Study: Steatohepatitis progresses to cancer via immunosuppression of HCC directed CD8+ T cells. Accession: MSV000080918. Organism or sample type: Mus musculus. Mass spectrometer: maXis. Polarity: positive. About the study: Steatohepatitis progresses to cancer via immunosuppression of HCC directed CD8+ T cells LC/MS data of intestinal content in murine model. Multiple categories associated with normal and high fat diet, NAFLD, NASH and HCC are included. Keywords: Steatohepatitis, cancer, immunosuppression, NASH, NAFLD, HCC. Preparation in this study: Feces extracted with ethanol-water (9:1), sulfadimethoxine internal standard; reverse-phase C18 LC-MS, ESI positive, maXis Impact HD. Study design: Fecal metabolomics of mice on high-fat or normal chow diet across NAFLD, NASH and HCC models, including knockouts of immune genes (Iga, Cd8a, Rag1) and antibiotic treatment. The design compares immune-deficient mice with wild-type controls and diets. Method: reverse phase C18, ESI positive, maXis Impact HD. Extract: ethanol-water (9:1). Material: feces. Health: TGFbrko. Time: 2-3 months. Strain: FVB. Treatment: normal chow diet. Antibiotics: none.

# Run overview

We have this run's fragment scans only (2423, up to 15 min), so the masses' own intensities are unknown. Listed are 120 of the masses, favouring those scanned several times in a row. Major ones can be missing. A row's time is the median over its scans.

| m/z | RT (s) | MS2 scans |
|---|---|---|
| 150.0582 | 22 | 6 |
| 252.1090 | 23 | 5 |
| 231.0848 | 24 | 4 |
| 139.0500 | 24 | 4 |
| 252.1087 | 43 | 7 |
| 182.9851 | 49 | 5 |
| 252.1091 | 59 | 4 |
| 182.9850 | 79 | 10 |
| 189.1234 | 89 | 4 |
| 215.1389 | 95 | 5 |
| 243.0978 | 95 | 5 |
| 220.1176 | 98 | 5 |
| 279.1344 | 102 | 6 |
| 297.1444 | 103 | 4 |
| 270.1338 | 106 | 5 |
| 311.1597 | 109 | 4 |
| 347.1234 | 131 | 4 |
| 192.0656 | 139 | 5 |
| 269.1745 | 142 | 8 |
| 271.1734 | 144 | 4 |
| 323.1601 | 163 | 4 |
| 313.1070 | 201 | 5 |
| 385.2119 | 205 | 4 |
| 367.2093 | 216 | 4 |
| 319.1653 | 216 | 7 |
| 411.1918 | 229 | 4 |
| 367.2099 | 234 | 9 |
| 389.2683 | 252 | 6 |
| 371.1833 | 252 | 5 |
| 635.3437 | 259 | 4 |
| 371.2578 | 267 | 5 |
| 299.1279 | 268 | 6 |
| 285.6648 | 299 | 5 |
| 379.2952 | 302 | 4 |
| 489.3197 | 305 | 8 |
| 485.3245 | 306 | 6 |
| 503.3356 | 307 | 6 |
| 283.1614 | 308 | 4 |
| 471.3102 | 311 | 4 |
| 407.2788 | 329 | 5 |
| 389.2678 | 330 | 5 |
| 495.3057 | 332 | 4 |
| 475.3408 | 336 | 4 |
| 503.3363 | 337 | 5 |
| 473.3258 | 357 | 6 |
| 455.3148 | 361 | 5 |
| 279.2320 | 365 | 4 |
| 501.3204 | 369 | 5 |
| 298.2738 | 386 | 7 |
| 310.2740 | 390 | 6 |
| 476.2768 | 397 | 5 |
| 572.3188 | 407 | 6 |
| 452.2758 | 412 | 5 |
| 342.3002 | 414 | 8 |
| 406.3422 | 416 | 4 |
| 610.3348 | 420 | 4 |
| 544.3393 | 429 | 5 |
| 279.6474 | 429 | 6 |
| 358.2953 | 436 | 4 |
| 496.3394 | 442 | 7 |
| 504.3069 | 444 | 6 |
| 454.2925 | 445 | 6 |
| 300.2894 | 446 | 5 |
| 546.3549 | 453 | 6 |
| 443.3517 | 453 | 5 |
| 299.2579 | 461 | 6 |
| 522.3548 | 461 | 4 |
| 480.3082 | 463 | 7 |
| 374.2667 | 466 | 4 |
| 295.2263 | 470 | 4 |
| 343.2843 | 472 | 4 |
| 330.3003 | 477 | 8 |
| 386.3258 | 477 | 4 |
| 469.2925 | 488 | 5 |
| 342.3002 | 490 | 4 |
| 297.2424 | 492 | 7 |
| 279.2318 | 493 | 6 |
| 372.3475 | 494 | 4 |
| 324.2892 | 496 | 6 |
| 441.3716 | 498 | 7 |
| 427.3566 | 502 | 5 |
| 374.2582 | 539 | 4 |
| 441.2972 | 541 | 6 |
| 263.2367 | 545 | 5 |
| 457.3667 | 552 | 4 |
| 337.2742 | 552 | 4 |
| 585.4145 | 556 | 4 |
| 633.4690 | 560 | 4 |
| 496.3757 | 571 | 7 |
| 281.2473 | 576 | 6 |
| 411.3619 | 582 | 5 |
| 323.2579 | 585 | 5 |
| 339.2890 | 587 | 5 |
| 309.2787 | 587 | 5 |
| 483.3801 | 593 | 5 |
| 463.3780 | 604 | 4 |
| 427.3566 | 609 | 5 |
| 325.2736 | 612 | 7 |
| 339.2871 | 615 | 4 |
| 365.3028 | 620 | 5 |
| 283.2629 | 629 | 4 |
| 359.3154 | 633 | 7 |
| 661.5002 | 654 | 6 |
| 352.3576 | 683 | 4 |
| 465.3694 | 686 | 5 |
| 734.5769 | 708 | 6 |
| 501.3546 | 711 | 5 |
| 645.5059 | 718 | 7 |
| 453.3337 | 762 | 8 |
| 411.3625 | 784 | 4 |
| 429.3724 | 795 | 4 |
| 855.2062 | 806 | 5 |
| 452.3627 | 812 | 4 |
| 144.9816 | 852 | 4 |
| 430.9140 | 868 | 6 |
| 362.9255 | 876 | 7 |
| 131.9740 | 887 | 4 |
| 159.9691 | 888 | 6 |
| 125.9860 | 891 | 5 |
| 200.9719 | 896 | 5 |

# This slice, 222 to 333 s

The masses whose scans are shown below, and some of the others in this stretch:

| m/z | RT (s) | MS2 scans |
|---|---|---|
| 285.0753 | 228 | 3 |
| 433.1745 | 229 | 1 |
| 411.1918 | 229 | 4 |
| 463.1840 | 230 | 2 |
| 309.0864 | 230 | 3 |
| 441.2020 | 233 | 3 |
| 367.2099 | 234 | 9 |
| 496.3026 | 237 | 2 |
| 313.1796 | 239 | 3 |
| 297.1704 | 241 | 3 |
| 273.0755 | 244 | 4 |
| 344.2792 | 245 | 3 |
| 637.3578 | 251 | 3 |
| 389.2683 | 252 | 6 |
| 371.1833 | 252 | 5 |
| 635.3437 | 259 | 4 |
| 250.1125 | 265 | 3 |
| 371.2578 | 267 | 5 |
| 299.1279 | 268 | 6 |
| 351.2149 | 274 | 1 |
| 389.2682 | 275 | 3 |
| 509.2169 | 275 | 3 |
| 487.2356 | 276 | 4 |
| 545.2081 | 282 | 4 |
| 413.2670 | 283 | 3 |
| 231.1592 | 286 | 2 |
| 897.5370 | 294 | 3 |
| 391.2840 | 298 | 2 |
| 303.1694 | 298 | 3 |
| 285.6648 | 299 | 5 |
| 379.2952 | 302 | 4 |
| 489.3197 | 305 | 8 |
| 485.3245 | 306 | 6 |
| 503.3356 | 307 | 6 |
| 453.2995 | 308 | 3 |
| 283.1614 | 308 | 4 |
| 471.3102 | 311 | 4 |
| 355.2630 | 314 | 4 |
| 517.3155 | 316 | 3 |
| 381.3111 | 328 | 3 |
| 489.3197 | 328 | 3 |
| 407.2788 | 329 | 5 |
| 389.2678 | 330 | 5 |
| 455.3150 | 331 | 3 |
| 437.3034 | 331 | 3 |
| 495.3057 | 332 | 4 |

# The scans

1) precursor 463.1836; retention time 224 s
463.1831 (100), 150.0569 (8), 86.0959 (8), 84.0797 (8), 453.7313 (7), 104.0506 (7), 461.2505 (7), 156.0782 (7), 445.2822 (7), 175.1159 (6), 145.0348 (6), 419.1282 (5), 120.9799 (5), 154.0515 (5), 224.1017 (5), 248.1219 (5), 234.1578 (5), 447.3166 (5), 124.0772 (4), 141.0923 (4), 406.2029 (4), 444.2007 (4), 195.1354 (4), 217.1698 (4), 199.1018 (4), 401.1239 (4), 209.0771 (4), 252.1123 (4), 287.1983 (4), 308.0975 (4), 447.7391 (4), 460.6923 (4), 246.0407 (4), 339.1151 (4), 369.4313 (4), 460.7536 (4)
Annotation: Composition C24H28N2NaO6+; not identified further. Another ion of the same compound would help confirm this.

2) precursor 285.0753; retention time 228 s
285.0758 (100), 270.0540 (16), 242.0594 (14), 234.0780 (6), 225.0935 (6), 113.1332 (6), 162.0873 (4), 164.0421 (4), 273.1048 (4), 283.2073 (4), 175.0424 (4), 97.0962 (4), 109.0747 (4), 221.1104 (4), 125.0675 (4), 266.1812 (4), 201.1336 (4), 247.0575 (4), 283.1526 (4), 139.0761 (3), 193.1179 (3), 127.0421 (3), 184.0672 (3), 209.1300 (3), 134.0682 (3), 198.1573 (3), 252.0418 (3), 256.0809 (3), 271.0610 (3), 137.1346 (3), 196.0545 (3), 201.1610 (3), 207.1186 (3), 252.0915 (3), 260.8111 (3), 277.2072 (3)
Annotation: Ion formula probably C16H13O5+.

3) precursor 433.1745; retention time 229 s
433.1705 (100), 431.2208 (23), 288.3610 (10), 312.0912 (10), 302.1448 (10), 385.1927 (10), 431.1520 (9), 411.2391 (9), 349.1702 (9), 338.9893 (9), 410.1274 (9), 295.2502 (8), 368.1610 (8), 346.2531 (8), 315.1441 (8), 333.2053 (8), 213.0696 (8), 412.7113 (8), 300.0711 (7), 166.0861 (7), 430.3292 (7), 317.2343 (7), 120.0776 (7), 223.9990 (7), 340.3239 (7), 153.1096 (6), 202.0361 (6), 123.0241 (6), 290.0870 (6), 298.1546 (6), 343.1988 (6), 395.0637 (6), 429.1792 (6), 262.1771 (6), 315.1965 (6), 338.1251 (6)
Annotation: Composition C23H26N2NaO5+; not identified further. Another ion of the same compound would help confirm this.

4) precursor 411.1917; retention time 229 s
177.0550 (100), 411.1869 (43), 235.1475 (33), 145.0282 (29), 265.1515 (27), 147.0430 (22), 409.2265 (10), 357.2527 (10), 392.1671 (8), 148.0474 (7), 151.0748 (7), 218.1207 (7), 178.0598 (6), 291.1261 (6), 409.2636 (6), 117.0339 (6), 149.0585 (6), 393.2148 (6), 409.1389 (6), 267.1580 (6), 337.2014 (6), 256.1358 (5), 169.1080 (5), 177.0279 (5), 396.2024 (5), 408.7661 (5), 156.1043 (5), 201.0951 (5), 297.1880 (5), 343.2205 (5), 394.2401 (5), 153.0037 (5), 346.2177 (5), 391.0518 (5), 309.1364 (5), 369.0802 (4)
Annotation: Likely formula C23H26N2O5 ([M+H]+, ion C23H27N2O5+). Class: Cinnamic acids and derivatives.
Peak formulas, by exact mass:
  m/z 411.1869 precursor
  m/z 235.1475 C18H19+
  m/z 177.0550 C10H9O3+
  m/z 151.0748 C9H11O2+
  m/z 149.0585 C9H9O2+
  m/z 147.0430 C9H7O2+
  m/z 145.0282 C9H5O2+
  m/z 117.0339 C8H5O+
Possible structures for C23H26N2O5 [M+H]+ (probability):
  COc1cc(C=CC(=O)NCCCCNC(=O)C=Cc2ccc(O)cc2)ccc1O 0.38
  Coumaroyl feruloylputrescine, COc1cc(C=CC(=O)N(CCCCN)C(=O)C=Cc2ccc(O)cc2)ccc1O 0.05
  not listed 0.57

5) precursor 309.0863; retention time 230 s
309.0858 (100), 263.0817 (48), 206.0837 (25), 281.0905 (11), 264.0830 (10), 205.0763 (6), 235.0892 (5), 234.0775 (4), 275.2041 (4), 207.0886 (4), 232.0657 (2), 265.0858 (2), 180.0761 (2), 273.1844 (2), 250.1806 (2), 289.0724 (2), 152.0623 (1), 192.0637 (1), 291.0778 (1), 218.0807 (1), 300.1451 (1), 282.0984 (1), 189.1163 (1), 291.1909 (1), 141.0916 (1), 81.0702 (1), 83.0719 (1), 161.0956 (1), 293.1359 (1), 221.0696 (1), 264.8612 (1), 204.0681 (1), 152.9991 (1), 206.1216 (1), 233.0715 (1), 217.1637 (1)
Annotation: [M+H]+ of C17H12N2O4, probably Flazin, O=C(O)c1cc2c([nH]c3ccccc32)c(-c2ccc(CO)o2)n1. Class: Harmala alkaloids.
Peak formulas, by exact mass:
  m/z 309.0858 precursor
  m/z 281.0905 C16H13N2O3+ (CO lost)
  m/z 263.0817 C16H11N2O2+ (CH2O2 lost)
  m/z 206.0837 C14H10N2+•
  m/z 205.0763 C14H9N2+
Possible structures for C17H12N2O4 [M+H]+ (probability):
  Flazin, O=C(O)c1cc2c([nH]c3ccccc32)c(-c2ccc(CO)o2)n1 0.79
  not listed 0.21

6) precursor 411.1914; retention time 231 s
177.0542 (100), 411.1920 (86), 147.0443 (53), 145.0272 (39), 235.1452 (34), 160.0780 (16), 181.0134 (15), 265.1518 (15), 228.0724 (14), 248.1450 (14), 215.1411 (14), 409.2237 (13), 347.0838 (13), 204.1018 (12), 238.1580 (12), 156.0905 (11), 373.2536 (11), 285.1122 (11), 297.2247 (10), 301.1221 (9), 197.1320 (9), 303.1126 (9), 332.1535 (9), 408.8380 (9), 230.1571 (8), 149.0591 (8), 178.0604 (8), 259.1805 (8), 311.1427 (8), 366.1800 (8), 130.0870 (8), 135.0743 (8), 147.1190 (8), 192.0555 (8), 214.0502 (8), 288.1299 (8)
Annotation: Likely formula C23H26N2O5 ([M+H]+, ion C23H27N2O5+).
Peak formulas, by exact mass:
  m/z 411.1920 precursor
  m/z 301.1221 C21H17O2+
  m/z 285.1122 C17H17O4+
  m/z 259.1805 C16H23N2O+
  m/z 238.1580 C17H20N+
  m/z 214.0502 C12H8NO3+
  m/z 204.1018 C12H14NO2+
  m/z 197.1320 C15H17+
  m/z 181.0134 C8H5O5+
  m/z 177.0542 C10H9O3+
  m/z 149.0591 C9H9O2+
  m/z 147.0443 C9H7O2+
  m/z 145.0272 C9H5O2+
Possible structures for C23H26N2O5 [M+H]+ (probability):
  COc1cc(C=CC(=O)NCCCCNC(=O)C=Cc2ccc(O)cc2)ccc1O 0.38
  not listed 0.62

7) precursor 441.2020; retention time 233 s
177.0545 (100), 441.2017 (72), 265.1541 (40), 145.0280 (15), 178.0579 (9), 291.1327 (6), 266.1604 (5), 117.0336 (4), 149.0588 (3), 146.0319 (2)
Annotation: Diferuloyl putrescine, C24H28N2O6, [M+H]+, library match (level 2). SMILES C(=Cc1ccc(O)c(OC)c1)C(=O)NCCCCNC(=O)C=Cc1ccc(O)c(OC)c1.
Peak formulas, by exact mass:
  m/z 441.2017 precursor
  m/z 265.1541 C14H21N2O3+ (*NCCCCNC(=O)C=Cc1ccc(O)c(OC)c1)
  m/z 177.0545 C10H9O3+ feruloyl acylium
  m/z 149.0588 C9H9O2+ (*C=Cc1ccc(O)c(OC)c1)
  m/z 145.0280 C9H5O2+
  m/z 117.0336 C8H5O+

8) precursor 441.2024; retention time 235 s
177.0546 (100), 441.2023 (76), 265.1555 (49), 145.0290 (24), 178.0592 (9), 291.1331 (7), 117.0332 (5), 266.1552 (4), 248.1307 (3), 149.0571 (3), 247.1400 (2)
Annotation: [M+H]+ of Diferuloyl putrescine (C24H28N2O6); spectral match. c1cc(C=CC(=O)NCCCCNC(=O)C=Cc2ccc(O)c(OC)c2)cc(OC)c1O.
Peak formulas, by exact mass:
  m/z 441.2023 precursor
  m/z 265.1555 C14H21N2O3+ (*NCCCCNC(=O)C=Cc1ccc(O)c(OC)c1)
  m/z 177.0546 C10H9O3+ feruloyl acylium
  m/z 145.0290 C9H5O2+
  m/z 117.0332 C8H5O+

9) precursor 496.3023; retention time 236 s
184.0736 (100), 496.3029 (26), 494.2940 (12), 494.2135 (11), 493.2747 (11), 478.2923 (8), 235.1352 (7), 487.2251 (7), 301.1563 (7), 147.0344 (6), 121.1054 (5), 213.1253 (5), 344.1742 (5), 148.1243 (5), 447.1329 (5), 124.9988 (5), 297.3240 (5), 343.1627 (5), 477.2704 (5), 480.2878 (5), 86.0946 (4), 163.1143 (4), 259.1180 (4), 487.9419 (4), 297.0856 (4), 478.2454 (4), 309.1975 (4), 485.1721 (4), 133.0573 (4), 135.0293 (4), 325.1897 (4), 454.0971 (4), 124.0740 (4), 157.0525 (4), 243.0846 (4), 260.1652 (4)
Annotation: A weak lead: PC 15:0, C23H46NO8P, [M+H]+.
Peak formulas, by exact mass:
  m/z 496.3029 precursor
  m/z 478.2923 C23H45NO7P+ (H2O lost)
  m/z 213.1253 C8H22O4P+
  m/z 184.0736 C5H15NO4P+
  m/z 124.9988 C2H6O4P+

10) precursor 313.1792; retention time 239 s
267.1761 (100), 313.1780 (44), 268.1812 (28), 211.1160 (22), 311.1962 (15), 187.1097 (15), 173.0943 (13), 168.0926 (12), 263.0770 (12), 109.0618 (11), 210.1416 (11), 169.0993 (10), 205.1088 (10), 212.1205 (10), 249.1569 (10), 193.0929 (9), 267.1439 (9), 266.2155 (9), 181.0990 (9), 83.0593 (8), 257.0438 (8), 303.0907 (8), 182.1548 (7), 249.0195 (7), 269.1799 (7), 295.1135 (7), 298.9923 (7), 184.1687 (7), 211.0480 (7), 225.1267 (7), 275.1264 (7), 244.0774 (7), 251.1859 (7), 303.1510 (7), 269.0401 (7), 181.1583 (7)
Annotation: Ion formula probably C20H25O3+.

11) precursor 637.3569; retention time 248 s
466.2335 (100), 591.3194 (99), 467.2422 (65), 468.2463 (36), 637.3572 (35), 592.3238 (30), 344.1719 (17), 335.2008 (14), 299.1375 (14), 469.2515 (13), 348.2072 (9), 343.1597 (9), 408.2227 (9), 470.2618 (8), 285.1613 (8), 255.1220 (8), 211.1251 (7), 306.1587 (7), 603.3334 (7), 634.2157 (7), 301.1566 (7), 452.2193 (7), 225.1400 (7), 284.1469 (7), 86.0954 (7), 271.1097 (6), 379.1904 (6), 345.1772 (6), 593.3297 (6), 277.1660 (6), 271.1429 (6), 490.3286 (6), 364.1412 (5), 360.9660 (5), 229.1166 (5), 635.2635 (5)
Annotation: Ion formula probably C35H49N4O7+.
Peak formulas, by exact mass:
  m/z 637.3572 precursor
  m/z 591.3194 C33H43N4O6+ (C2H6O lost)
  m/z 470.2618 C26H36N3O5+
  m/z 468.2463 C26H34N3O5+
  m/z 467.2422 C28H35O6+
  m/z 466.2335 C26H32N3O5+
  m/z 379.1904 C24H27O4+
  m/z 348.2072 C22H26N3O+
  m/z 344.1719 C19H24N2O4+•
  m/z 343.1597 C14H23N4O6+
  m/z 335.2008 C23H27O2+
  m/z 306.1587 C19H20N3O+
  m/z 299.1375 C17H19N2O3+
  m/z 277.1660 C14H21N4O2+
  m/z 271.1429 C16H19N2O2+
  m/z 255.1220 C13H19O5+
  m/z 86.0954 C5H12N+

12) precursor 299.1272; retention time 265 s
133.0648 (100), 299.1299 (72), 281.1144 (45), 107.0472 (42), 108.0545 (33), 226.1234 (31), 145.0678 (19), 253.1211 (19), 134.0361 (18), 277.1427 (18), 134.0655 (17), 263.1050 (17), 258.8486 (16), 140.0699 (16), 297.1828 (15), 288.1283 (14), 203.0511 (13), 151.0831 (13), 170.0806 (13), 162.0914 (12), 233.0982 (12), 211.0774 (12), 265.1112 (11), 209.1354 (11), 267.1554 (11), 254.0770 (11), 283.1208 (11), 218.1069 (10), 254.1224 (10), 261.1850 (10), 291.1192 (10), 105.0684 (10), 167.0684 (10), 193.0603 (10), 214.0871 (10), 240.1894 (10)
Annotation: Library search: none. No formula scored well. Neutral losses: 2 H2O to 263.1050, CH2O2 to 253.1211.

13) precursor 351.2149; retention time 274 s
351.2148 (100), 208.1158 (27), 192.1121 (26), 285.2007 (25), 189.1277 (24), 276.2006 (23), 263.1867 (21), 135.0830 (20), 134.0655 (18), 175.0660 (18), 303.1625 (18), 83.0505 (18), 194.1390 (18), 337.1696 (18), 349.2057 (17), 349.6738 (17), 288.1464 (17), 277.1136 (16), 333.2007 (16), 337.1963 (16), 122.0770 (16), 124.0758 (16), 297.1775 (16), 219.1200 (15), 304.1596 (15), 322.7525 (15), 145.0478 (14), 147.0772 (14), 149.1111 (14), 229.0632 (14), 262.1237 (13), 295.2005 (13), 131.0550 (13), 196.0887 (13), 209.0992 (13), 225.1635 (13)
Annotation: Ion formula probably C20H31O5+. This scan alone may not settle the call. Much of the strong signal is not assigned to this ion.

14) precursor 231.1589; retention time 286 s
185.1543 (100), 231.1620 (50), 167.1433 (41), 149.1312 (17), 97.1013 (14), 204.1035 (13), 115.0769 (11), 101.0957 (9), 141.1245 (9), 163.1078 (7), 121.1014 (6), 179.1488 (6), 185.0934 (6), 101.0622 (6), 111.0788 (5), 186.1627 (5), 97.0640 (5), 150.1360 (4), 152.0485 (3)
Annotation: Likely formula C12H22O4 ([M+H]+, ion C12H23O4+).
Peak formulas, by exact mass:
  m/z 185.1543 C11H21O2+ (CH2O2 lost)
  m/z 167.1433 C11H19O+ (CH2O2 + H2O lost)
  m/z 149.1312 C11H17+
  m/z 121.1014 C9H13+
  m/z 101.0957 C6H13O+
  m/z 97.1013 C7H13+
  m/z 97.0640 C6H9O+

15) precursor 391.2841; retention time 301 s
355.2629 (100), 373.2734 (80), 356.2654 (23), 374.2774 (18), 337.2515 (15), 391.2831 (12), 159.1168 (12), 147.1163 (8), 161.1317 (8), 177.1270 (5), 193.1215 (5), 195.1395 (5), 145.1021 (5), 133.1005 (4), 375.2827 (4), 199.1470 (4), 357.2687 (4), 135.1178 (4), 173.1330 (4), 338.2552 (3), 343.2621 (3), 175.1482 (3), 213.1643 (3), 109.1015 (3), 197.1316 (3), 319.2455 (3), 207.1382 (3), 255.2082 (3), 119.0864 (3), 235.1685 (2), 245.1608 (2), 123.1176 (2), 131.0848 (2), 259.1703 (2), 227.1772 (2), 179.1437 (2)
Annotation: Composition C24H39O4+; not identified further. Class: Steroids and steroid derivatives.
Peak formulas, by exact mass:
  m/z 391.2831 precursor
  m/z 373.2734 C24H37O3+ (H2O lost)
  m/z 355.2629 C24H35O2+ (2 H2O lost)
  m/z 337.2515 C24H33O+ (3 H2O lost)
  m/z 199.1470 C15H19+
  m/z 193.1215 C12H17O2+
  m/z 177.1270 C12H17O+
  m/z 161.1317 C12H17+
  m/z 159.1168 C12H15+
  m/z 147.1163 C11H15+
  m/z 133.1005 C10H13+

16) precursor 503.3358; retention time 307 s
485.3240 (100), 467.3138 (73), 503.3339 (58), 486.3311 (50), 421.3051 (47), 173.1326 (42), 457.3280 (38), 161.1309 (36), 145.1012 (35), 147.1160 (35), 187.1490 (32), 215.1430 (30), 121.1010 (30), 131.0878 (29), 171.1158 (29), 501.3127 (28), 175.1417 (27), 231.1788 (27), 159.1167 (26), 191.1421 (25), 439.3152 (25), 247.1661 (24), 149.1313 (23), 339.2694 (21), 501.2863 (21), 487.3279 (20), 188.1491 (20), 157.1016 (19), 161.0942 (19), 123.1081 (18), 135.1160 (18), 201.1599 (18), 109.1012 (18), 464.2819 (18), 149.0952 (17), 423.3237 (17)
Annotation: Composition C30H47O6+; not identified further.
Peak formulas, by exact mass:
  m/z 503.3339 precursor
  m/z 486.3311 C30H46O5+•
  m/z 485.3240 C30H45O5+ (H2O lost)
  m/z 467.3138 C30H43O4+ (2 H2O lost)
  m/z 423.3237 C29H43O2+ (CH4O4 lost)
  m/z 215.1430 C15H19O+
  m/z 191.1421 C13H19O+
  m/z 173.1326 C13H17+
  m/z 171.1158 C13H15+
  m/z 159.1167 C12H15+
  m/z 157.1016 C12H13+
  m/z 149.1313 C11H17+
  m/z 149.0952 C10H13O+
  m/z 147.1160 C11H15+
  m/z 145.1012 C11H13+
  m/z 135.1160 C10H15+
  m/z 121.1010 C9H13+
  m/z 109.1012 C8H13+

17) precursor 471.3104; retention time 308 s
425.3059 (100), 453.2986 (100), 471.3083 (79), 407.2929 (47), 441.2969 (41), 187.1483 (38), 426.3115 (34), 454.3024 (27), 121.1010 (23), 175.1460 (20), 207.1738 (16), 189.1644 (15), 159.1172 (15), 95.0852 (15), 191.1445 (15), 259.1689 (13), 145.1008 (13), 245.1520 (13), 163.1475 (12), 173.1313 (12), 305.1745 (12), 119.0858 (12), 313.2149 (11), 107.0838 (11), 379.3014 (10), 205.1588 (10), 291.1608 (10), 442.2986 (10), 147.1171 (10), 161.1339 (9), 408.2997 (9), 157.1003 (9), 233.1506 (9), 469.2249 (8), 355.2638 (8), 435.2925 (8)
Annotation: Composition C29H43O5+; not identified further.
Peak formulas, by exact mass:
  m/z 471.3083 precursor
  m/z 453.2986 C29H41O4+ (H2O lost)
  m/z 425.3059 C28H41O3+ (CH2O2 lost)
  m/z 407.2929 C28H39O2+ (CH2O2 + H2O lost)
  m/z 355.2638 C24H35O2+
  m/z 313.2149 C21H29O2+
  m/z 305.1745 C18H25O4+
  m/z 259.1689 C17H23O2+
  m/z 245.1520 C16H21O2+
  m/z 207.1738 C14H23O+
  m/z 205.1588 C14H21O+
  m/z 189.1644 C14H21+
  m/z 187.1483 C14H19+
  m/z 173.1313 C13H17+
  m/z 163.1475 C12H19+
  m/z 159.1172 C12H15+
  m/z 157.1003 C12H13+
  m/z 147.1171 C11H15+
  m/z 145.1008 C11H13+
  m/z 121.1010 C9H13+
  m/z 119.0858 C9H11+
  m/z 95.0852 C7H11+

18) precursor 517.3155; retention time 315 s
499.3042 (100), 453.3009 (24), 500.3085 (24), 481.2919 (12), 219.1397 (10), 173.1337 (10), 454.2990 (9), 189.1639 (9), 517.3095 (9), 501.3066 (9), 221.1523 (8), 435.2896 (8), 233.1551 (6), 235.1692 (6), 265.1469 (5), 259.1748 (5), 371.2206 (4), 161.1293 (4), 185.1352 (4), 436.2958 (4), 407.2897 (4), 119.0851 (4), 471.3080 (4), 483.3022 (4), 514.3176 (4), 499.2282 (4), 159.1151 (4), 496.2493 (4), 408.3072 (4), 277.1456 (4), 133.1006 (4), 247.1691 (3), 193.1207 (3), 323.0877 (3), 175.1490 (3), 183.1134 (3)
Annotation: Likely formula C30H44O7 ([M+H]+, ion C30H45O7+).
Peak formulas, by exact mass:
  m/z 517.3095 precursor
  m/z 499.3042 C30H43O6+ (H2O lost)
  m/z 481.2919 C30H41O5+ (2 H2O lost)
  m/z 471.3080 C29H43O5+ (CH2O2 lost)
  m/z 453.3009 C29H41O4+ (CH2O2 + H2O lost)
  m/z 435.2896 C29H39O3+
  m/z 371.2206 C23H31O4+
  m/z 235.1692 C15H23O2+
  m/z 221.1523 C14H21O2+
  m/z 189.1639 C14H21+
  m/z 119.0851 C9H11+

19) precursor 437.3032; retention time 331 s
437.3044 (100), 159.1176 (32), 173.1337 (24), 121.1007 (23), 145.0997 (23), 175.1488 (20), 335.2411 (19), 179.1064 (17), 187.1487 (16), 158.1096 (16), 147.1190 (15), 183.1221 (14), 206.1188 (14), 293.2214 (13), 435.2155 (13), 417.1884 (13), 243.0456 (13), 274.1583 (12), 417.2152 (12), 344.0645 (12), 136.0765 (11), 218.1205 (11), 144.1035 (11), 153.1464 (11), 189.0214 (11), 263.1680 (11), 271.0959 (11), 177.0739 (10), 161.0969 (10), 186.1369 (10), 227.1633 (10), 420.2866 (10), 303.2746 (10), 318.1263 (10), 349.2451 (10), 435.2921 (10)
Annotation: Composition C29H41O3+; not identified further. This scan alone may not settle the call.

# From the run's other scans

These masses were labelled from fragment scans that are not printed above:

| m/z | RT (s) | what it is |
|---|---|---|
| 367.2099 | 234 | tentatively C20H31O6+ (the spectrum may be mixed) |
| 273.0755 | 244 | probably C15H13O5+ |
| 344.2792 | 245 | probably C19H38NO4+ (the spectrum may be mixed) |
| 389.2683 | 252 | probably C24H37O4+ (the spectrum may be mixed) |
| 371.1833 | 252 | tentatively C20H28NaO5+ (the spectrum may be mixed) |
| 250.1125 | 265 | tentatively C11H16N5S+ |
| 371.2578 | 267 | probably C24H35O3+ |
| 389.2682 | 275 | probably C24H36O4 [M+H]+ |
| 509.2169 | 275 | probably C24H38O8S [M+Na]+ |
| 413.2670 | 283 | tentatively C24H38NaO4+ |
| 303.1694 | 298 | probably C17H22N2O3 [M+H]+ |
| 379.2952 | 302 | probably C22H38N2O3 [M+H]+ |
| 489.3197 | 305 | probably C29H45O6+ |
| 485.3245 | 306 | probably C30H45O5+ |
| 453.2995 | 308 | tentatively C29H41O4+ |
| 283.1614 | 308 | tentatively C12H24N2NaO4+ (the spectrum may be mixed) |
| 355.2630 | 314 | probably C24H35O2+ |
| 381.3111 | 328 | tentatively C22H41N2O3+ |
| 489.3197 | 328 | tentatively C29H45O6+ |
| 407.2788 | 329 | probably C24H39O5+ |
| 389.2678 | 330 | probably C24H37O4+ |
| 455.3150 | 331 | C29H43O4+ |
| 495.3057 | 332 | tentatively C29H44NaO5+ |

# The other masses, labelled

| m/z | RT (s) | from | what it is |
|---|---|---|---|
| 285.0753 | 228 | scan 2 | tentatively C16H13O5+ |
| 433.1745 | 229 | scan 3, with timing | probably [M+Na]+ of the molecule that gives 411.1918 (C23H26N2O5) |
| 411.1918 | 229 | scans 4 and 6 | probably C23H26N2O5 [M+H]+ |
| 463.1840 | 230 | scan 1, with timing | probably [M+Na]+ of the molecule that gives 441.2020 (putatively Diferuloyl putrescine) |
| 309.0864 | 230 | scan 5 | likely Flazin, C17H12N2O4 [M+H]+ |
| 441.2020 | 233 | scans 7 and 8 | putatively Diferuloyl putrescine, C24H28N2O6 [M+H]+ |
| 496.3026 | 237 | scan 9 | tentatively PC 15:0, C23H46NO8P [M+H]+ |
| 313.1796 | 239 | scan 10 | tentatively C20H25O3+ |
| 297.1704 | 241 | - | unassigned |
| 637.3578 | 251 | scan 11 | tentatively C35H49N4O7+ |
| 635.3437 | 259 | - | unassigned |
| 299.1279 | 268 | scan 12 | unassigned |
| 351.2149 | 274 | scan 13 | tentatively C20H31O5+ (the spectrum may be mixed) |
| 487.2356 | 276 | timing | probably [M+H]+ of the molecule that gives 509.2169 (C24H38O8S) |
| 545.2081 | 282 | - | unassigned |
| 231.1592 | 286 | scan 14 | probably C12H22O4 [M+H]+ |
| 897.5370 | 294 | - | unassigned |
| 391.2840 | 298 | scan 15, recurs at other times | C24H39O4+ (perhaps background, or a peak's tail) |
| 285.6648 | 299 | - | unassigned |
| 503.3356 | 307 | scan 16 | C30H47O6+ |
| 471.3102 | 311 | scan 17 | C29H43O5+ |
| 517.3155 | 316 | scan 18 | probably C30H44O7 [M+H]+ |
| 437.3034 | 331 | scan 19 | probably C29H41O3+ |

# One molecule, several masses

- At 229 s, 2 masses probably come from one molecule, C23H26N2O5: 411.1918 [M+H]+ and 433.1745 [M+Na]+.
- At 233 s, 2 masses probably come from one molecule, putatively Diferuloyl putrescine (C24H28N2O6): 441.2020 [M+H]+ and 463.1840 [M+Na]+.
- At 275 s, 2 masses probably come from one molecule, C24H38O8S: 509.2169 [M+Na]+ and 487.2356 [M+H]+.